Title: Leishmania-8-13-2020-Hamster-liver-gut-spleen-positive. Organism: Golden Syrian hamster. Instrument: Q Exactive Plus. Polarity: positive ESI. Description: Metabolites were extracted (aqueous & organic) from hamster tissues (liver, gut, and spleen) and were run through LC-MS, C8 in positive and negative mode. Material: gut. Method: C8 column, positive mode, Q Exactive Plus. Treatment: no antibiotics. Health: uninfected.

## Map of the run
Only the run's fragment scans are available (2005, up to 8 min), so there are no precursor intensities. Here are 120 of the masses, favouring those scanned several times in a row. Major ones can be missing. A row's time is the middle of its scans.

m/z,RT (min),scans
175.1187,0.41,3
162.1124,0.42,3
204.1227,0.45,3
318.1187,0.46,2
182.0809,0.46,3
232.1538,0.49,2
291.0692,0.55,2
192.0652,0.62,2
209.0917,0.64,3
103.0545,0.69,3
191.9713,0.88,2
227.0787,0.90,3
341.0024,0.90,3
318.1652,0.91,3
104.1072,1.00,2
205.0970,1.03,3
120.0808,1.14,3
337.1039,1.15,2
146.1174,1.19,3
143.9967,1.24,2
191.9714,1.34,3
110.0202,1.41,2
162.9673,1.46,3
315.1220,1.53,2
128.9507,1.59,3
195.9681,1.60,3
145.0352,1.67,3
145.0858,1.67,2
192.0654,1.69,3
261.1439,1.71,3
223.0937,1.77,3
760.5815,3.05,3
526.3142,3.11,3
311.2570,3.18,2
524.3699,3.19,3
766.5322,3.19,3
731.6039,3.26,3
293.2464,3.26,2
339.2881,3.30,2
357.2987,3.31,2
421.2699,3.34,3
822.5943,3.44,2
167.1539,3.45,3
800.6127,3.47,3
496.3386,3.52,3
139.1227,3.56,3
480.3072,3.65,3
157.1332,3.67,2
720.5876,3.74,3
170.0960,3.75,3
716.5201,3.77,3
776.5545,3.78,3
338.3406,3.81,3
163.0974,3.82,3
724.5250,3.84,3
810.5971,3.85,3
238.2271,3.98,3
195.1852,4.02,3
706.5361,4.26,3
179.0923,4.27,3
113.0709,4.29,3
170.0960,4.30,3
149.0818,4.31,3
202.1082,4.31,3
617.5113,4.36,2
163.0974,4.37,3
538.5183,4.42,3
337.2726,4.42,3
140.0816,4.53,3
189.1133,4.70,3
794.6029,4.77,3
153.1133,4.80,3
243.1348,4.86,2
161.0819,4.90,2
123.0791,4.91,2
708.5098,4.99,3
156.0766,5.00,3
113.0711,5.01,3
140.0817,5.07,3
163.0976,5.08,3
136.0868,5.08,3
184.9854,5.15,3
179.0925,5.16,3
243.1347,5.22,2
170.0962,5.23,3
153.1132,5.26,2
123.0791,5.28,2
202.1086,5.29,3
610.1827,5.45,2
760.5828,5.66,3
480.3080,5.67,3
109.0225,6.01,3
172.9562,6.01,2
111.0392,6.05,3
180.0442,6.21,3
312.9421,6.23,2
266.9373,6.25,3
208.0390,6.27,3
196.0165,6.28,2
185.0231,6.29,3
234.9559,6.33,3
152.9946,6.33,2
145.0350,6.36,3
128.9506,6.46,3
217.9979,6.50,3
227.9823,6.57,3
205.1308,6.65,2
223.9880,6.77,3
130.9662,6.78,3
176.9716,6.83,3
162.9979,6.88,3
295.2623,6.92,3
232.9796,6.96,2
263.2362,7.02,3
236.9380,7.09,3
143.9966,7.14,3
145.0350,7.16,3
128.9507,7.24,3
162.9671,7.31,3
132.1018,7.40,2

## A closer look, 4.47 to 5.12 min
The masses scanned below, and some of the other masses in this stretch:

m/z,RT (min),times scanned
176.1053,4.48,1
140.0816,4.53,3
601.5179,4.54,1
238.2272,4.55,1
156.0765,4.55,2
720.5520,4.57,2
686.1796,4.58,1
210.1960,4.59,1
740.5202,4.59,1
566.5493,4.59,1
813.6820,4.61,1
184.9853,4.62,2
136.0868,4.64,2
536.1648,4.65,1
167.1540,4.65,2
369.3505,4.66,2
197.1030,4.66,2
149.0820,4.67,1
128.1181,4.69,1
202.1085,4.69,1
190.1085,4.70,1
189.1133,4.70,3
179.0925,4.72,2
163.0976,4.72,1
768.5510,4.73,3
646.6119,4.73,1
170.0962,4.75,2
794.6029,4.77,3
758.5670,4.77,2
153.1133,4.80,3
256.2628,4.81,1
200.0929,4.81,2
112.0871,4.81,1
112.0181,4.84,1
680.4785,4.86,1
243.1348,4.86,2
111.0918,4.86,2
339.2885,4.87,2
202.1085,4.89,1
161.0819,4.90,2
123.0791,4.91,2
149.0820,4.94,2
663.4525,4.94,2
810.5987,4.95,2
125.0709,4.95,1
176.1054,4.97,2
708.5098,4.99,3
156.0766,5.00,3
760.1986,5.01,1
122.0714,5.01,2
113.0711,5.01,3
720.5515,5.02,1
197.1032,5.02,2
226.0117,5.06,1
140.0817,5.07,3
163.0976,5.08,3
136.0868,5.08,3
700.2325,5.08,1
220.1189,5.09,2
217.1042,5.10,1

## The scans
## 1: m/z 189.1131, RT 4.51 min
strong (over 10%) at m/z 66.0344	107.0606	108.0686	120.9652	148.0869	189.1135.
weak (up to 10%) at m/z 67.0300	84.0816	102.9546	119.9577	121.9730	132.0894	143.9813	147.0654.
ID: Composition C10H13N4+; not identified further. Estimated probability 1.00.
Peak assignments: 66.0344 C4H4N+; 67.0300 C3H3N2+; 84.0816 C5H10N+; 107.0606 C6H7N2+ loss of C4H6N2; 108.0686 C6H8N2+•; 148.0869 C8H10N3+ loss of C2H3N; 189.1135 C10H13N4+ precursor

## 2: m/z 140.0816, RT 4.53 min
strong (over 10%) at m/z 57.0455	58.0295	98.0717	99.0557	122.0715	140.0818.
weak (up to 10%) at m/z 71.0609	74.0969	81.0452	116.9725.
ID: Composition C6H10N3O+; not identified further. Estimated probability 0.99.
Peak assignments: 57.0455 C2H5N2+ loss of C4H5NO; 58.0295 C2H4NO+ loss of C4H6N2; 71.0609 C3H7N2+ loss of C3H3NO; 98.0717 C4H8N3+ loss of C2H2O; 99.0557 C4H7N2O+ loss of C2H3N; 122.0715 C6H8N3+ loss of H2O; 140.0818 C6H10N3O+ precursor

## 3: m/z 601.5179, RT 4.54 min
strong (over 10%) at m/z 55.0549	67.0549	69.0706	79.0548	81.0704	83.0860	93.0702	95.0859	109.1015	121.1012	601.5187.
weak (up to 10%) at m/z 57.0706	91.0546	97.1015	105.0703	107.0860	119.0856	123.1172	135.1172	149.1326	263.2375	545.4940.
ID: C39H69O4+; most likely C39H70O5 as [M+H-H2O]+. No structure assigned. Estimated probability 0.91. Class: Glycerolipids.
Peak assignments: 55.0549 C4H7+; 57.0706 C4H9+; 67.0549 C5H7+; 69.0706 C5H9+; 79.0548 C6H7+; 81.0704 C6H9+; 83.0860 C6H11+; 91.0546 C7H7+; 93.0702 C7H9+; 95.0859 C7H11+; 97.1015 C7H13+; 105.0703 C8H9+; 107.0860 C8H11+; 109.1015 C8H13+; 119.0856 C9H11+; 121.1012 C9H13+; 123.1172 C9H15+; 135.1172 C10H15+; 149.1326 C11H17+; 263.2375 C18H31O+; 545.4940 C36H65O3+ loss of C3H4O; 601.5187 C39H69O4+ precursor

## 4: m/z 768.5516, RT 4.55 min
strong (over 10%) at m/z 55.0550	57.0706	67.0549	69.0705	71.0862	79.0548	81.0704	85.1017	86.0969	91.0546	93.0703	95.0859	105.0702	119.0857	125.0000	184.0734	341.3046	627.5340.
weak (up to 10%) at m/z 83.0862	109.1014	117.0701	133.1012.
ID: Composition C43H79NO8P+; not identified further. Estimated probability 1.00. Class: Glycerophospholipids.
Peak assignments: 55.0550 C4H7+; 57.0706 C4H9+; 67.0549 C5H7+; 69.0705 C5H9+; 71.0862 C5H11+; 79.0548 C6H7+; 81.0704 C6H9+; 83.0862 C6H11+; 85.1017 C6H13+; 86.0969 C5H12N+; 91.0546 C7H7+; 93.0703 C7H9+; 95.0859 C7H11+; 105.0702 C8H9+; 109.1014 C8H13+; 117.0701 C9H9+; 119.0857 C9H11+; 125.0000 C2H6O4P+; 133.1012 C10H13+; 184.0734 C5H15NO4P+; 341.3046 C21H41O3+; 627.5340 C41H71O4+

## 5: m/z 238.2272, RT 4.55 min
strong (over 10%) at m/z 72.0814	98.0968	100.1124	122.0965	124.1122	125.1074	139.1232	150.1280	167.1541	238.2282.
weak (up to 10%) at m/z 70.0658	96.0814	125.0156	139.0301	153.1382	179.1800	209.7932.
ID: Composition C14H28N3+; not identified further. Estimated probability 0.92.
Peak assignments: 70.0658 C4H8N+; 72.0814 C4H10N+; 96.0814 C6H10N+; 98.0968 C6H12N+; 100.1124 C6H14N+; 122.0965 C8H12N+; 124.1122 C8H14N+; 125.1074 C7H13N2+; 139.1232 C8H15N2+ loss of C6H13N; 150.1280 C10H16N+ loss of C4H12N2; 153.1382 C9H17N2+ loss of C5H11N; 167.1541 C10H19N2+ loss of C4H9N; 179.1800 C13H23+ loss of CH5N3; 238.2282 C14H28N3+ precursor

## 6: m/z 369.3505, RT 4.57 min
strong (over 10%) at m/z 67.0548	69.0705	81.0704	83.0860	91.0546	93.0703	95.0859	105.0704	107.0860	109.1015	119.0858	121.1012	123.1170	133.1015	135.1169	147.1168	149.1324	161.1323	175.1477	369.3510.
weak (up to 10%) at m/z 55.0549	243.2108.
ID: Composition C27H45+; not identified further. Estimated probability 1.00. Class: Steroids and steroid derivatives.
Peak assignments: 55.0549 C4H7+; 67.0548 C5H7+; 69.0705 C5H9+; 81.0704 C6H9+; 83.0860 C6H11+; 91.0546 C7H7+; 93.0703 C7H9+; 95.0859 C7H11+; 105.0704 C8H9+; 107.0860 C8H11+; 109.1015 C8H13+; 119.0858 C9H11+; 121.1012 C9H13+; 123.1170 C9H15+; 133.1015 C10H13+; 135.1169 C10H15+; 147.1168 C11H15+; 149.1324 C11H17+; 161.1323 C12H17+; 175.1477 C13H19+; 243.2108 C18H27+; 369.3510 C27H45+ precursor

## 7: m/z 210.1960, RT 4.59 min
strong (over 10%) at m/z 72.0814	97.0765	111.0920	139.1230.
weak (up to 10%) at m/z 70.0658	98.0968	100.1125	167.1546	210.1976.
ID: Composition C12H24N3+; not identified further. Estimated probability 0.98.
Peak assignments: 72.0814 C4H10N+; 97.0765 C5H9N2+; 98.0968 C6H12N+; 100.1125 C6H14N+; 111.0920 C6H11N2+ loss of C6H13N; 139.1230 C8H15N2+ loss of C4H9N; 167.1546 C10H19N2+ loss of C2H5N; 210.1976 C12H24N3+ precursor

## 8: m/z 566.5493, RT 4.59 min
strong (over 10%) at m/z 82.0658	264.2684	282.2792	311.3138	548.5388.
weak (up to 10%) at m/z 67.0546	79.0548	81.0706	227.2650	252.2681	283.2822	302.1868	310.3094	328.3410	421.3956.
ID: Lipid: Cer 18:1;O2/18:0 (C36H71NO3, [M+H]+). Double-bond positions are not determined.
Peak assignments: 67.0546 C5H7+; 79.0548 C6H7+; 81.0706 C6H9+; 82.0658 C5H8N+; 252.2681 C17H34N+; 264.2684 C18H34N+; 282.2792 C18H36NO+

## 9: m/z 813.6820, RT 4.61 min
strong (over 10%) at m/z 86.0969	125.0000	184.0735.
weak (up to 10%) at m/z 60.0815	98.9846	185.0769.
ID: Lipid: SM 42:2;O2 (C47H93N2O6P, [M+H]+). Sum composition; the individual chains are not resolved.
Peak assignments: 60.0815 C3H10N+; 86.0969 C5H12N+; 125.0000 C2H6O4P+; 184.0735 C5H15NO4P+

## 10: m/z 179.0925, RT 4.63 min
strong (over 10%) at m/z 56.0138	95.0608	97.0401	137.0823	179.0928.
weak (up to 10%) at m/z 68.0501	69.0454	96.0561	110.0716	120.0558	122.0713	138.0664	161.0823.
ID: Composition C8H11N4O+; not identified further. Estimated probability 1.00. Class: Azoles.
Peak assignments: 56.0138 C2H2NO+; 68.0501 C4H6N+; 69.0454 C3H5N2+; 95.0608 C5H7N2+ loss of C3H4N2O; 96.0561 C4H6N3+ loss of C4H5NO; 97.0401 C4H5N2O+ loss of C4H6N2; 110.0716 C5H8N3+ loss of C3H3NO; 120.0558 C6H6N3+ loss of C2H5NO; 137.0823 C6H9N4+ loss of C2H2O; 138.0664 C6H8N3O+ loss of C2H3N; 179.0928 C8H11N4O+ precursor

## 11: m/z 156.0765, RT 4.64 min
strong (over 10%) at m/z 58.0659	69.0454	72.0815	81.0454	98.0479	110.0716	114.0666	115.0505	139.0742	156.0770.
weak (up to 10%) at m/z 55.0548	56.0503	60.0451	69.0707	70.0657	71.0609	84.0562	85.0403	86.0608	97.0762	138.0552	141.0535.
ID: C6H10N3O2+; most likely C6H9N3O2 as [M+H]+. No structure assigned. Estimated probability 0.72.
Ranked candidates for C6H9N3O2 [M+H]+: histidine, NC(Cc1c[nH]cn1)C(=O)O, p=0.35; other, p=0.65
Peak assignments: 55.0548 C4H7+; 56.0503 C3H6N+; 58.0659 C3H8N+ loss of C3H2N2O2; 60.0451 C2H6NO+ loss of C4H4N2O; 69.0454 C3H5N2+ loss of C3H5NO2; 69.0707 C5H9+ loss of CHN3O2; 70.0657 C4H8N+ loss of C2H2N2O2; 71.0609 C3H7N2+ loss of C3H3NO2; 72.0815 C4H10N+ loss of C2N2O2; 81.0454 C4H5N2+ loss of C2H5NO2; 84.0562 C3H6N3+ loss of C3H4O2; 85.0403 C3H5N2O+ loss of C3H5NO; 86.0608 C4H8NO+ loss of C2H2N2O; 97.0762 C5H9N2+ loss of CHNO2; 110.0716 C5H8N3+ loss of CH2O2; 114.0666 C4H8N3O+ loss of C2H2O; 115.0505 C4H7N2O2+ loss of C2H3N; 139.0742 C6H9N3O+•; 156.0770 C6H10N3O2+ precursor

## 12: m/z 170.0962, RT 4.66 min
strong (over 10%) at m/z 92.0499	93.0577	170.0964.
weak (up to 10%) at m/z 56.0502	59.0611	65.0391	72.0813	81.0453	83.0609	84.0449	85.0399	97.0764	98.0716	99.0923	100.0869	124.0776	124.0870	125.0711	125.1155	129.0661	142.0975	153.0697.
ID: Composition C12H12N+; not identified further. Estimated probability 1.00. Class: Benzene and substituted derivatives.
Peak assignments: 56.0502 C3H6N+; 65.0391 C5H5+; 92.0499 C6H6N+ loss of C6H6; 93.0577 C6H7N+•; 153.0697 C12H9+ loss of NH3; 170.0964 C12H12N+ precursor

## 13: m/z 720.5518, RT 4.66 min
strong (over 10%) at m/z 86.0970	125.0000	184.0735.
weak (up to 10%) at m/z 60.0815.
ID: PC 31:0, C39H78NO8P, [M+H]+; phosphatidylcholine by its class-specific fragments. Only the total of carbons and double bonds is known.
Peak assignments: 60.0815 C3H10N+; 86.0970 C5H12N+; 125.0000 C2H6O4P+; 184.0735 C5H15NO4P+

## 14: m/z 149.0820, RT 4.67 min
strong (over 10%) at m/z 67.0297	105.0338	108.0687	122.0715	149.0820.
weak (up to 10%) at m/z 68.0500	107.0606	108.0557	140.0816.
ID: Composition C7H9N4+; not identified further. Estimated probability 1.00.
Peak assignments: 67.0297 C3H3N2+ loss of C4H6N2; 68.0500 C4H6N+ loss of C3H3N3; 107.0606 C6H7N2+ loss of CH2N2; 108.0557 C5H6N3+ loss of C2H3N; 108.0687 C6H8N2+•; 122.0715 C6H8N3+ loss of HCN; 149.0820 C7H9N4+ precursor

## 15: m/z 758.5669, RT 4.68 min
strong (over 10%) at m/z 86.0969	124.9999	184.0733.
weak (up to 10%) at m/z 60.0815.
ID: PC 34:2, C42H80NO8P, [M+H]+; phosphatidylcholine by its class-specific fragments. Only the total of carbons and double bonds is known.
Peak assignments: 60.0815 C3H10N+; 86.0969 C5H12N+; 124.9999 C2H6O4P+; 184.0733 C5H15NO4P+

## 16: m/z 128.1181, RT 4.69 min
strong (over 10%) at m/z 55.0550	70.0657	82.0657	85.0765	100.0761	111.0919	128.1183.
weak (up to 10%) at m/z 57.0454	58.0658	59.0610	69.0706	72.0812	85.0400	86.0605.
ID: Composition C6H14N3+; not identified further. Estimated probability 1.00.
Peak assignments: 55.0550 C4H7+ loss of C2H7N3; 57.0454 C2H5N2+ loss of C4H9N; 59.0610 C2H7N2+ loss of C4H7N; 70.0657 C4H8N+ loss of C2H6N2; 82.0657 C5H8N+ loss of CH6N2; 85.0765 C4H9N2+ loss of C2H5N; 111.0919 C6H11N2+ loss of NH3; 128.1183 C6H14N3+ precursor

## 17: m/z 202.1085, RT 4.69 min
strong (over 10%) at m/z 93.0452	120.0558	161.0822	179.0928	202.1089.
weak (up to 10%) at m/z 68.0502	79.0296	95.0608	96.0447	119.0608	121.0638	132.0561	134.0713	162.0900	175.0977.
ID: Composition C10H12N5+; not identified further. Estimated probability 0.99.
Peak assignments: 68.0502 C4H6N+; 79.0296 C4H3N2+; 93.0452 C5H5N2+; 120.0558 C6H6N3+ loss of C4H6N2; 134.0713 C7H8N3+ loss of C3H4N2; 161.0822 C8H9N4+ loss of C2H3N; 202.1089 C10H12N5+ precursor

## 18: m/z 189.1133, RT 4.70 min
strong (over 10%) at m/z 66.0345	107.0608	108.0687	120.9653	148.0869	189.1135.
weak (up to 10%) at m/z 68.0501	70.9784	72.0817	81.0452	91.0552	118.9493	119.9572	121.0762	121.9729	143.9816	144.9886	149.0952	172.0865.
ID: Composition C10H13N4+; not identified further. Estimated probability 1.00.
Peak assignments: 66.0345 C4H4N+; 68.0501 C4H6N+; 107.0608 C6H7N2+ loss of C4H6N2; 108.0687 C6H8N2+•; 148.0869 C8H10N3+ loss of C2H3N; 189.1135 C10H13N4+ precursor

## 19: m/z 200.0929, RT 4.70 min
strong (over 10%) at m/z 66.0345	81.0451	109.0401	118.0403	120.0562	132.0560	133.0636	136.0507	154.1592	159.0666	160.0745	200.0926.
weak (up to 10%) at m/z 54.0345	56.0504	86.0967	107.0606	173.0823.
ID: Composition C10H10N5+; not identified further. Estimated probability 1.00.
Peak assignments: 54.0345 C3H4N+; 56.0504 C3H6N+; 66.0345 C4H4N+; 81.0451 C4H5N2+; 107.0606 C6H7N2+ loss of C4H3N3; 118.0403 C6H4N3+ loss of C4H6N2; 120.0562 C6H6N3+ loss of C4H4N2; 132.0560 C7H6N3+ loss of C3H4N2; 133.0636 C7H7N3+•; 159.0666 C8H7N4+ loss of C2H3N; 160.0745 C8H8N4+•; 173.0823 C9H9N4+ loss of HCN; 200.0926 C10H10N5+ precursor

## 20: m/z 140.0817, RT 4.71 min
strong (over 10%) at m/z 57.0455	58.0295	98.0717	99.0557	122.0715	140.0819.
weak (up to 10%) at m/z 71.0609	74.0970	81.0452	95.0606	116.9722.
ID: Composition C6H10N3O+; not identified further. Estimated probability 0.99.
Peak assignments: 57.0455 C2H5N2+ loss of C4H5NO; 58.0295 C2H4NO+ loss of C4H6N2; 81.0452 C4H5N2+ loss of C2H5NO; 98.0717 C4H8N3+ loss of C2H2O; 99.0557 C4H7N2O+ loss of C2H3N; 122.0715 C6H8N3+ loss of H2O; 140.0819 C6H10N3O+ precursor

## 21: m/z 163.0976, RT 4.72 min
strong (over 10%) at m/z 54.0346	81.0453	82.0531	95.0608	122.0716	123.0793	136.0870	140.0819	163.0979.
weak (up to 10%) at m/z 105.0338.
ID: Composition C8H11N4+; not identified further. Estimated probability 1.00.
Peak assignments: 54.0346 C3H4N+; 81.0453 C4H5N2+ loss of C4H6N2; 95.0608 C5H7N2+ loss of C3H4N2; 122.0716 C6H8N3+ loss of C2H3N; 123.0793 C6H9N3+•; 136.0870 C7H10N3+ loss of HCN; 163.0979 C8H11N4+ precursor

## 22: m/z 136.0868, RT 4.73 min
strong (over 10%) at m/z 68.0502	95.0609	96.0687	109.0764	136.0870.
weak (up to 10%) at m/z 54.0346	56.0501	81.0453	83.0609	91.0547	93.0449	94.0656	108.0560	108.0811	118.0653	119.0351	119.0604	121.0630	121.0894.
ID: Composition C7H10N3+; not identified further. Estimated probability 1.00.
Peak assignments: 54.0346 C3H4N+ loss of C4H6N2; 68.0502 C4H6N+ loss of C3H4N2; 81.0453 C4H5N2+ loss of C3H5N; 83.0609 C4H7N2+ loss of C3H3N; 94.0656 C6H8N+ loss of CH2N2; 95.0609 C5H7N2+ loss of C2H3N; 108.0560 C5H6N3+ loss of C2H4; 109.0764 C6H9N2+ loss of HCN; 119.0604 C7H7N2+ loss of NH3; 136.0870 C7H10N3+ precursor

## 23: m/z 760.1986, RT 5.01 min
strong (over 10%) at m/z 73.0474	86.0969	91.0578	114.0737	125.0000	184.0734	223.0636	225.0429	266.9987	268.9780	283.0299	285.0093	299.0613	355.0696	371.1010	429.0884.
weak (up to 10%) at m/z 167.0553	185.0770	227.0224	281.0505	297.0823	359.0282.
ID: Reads as siloxane background ion. Estimated probability 0.95.

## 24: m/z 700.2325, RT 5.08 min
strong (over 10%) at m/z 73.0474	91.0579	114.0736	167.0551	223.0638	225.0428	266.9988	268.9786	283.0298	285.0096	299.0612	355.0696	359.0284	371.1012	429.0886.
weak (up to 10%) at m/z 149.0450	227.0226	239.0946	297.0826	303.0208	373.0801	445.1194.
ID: Reads as siloxane background ion. Estimated probability 0.95.

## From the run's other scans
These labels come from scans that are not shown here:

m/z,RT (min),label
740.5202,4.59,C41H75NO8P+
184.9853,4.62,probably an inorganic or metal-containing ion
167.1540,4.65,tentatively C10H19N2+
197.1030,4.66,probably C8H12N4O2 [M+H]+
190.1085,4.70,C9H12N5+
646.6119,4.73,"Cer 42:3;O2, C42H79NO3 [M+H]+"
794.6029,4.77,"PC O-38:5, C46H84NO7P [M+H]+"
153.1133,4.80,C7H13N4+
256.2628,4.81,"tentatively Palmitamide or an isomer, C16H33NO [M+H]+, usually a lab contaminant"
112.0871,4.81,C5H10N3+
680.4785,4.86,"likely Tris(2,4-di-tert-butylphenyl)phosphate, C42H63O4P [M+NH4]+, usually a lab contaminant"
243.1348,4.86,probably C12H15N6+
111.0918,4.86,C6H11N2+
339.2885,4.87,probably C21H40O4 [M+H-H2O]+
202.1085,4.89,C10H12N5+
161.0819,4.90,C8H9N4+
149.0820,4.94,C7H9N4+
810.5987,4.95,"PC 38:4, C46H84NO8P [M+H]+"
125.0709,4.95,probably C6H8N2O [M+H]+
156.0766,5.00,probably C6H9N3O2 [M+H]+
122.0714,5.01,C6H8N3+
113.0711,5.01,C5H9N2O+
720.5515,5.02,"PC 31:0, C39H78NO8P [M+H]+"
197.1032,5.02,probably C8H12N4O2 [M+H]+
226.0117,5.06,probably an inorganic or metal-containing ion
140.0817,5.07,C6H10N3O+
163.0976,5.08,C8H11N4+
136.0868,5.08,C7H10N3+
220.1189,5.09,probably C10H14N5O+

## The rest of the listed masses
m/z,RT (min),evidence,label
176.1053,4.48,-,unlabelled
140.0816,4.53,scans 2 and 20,C6H10N3O+
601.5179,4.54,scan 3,probably C39H70O5 [M+H-H2O]+
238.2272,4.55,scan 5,C14H28N3+
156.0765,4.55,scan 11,probably C6H9N3O2 [M+H]+
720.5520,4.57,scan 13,"PC 31:0, C39H78NO8P [M+H]+"
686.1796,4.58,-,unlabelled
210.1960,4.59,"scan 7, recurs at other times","C12H24N3+ (perhaps background, or a peak's tail)"
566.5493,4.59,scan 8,"Cer 18:1;O2/18:0, C36H71NO3 [M+H]+"
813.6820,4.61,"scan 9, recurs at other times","SM 42:2;O2, C47H93N2O6P [M+H]+ (perhaps background, or a peak's tail)"
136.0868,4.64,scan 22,C7H10N3+
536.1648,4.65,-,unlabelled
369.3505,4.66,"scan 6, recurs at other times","C27H45+ (perhaps background, or a peak's tail)"
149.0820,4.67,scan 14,C7H9N4+
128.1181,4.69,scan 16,C6H14N3+
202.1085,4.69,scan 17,C10H12N5+
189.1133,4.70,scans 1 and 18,C10H13N4+
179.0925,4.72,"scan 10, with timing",probably [M+H-H2O]+ of the molecule that gives 197.1030 (C8H12N4O2)
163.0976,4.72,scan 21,C8H11N4+
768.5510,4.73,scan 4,C43H79NO8P+
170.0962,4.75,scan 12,C12H12N+
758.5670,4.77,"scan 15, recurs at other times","PC 34:2, C42H80NO8P [M+H]+ (perhaps background, or a peak's tail)"
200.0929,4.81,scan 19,C10H10N5+
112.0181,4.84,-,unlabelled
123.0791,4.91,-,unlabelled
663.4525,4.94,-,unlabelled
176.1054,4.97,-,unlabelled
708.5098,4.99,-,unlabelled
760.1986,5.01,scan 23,probably a siloxane background ion
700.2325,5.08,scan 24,probably a siloxane background ion
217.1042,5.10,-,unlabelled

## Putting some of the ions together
- At 4.66 min, 2 masses probably come from one molecule, C8H12N4O2: 197.1030 [M+H]+ and 179.0925 [M+H-H2O]+.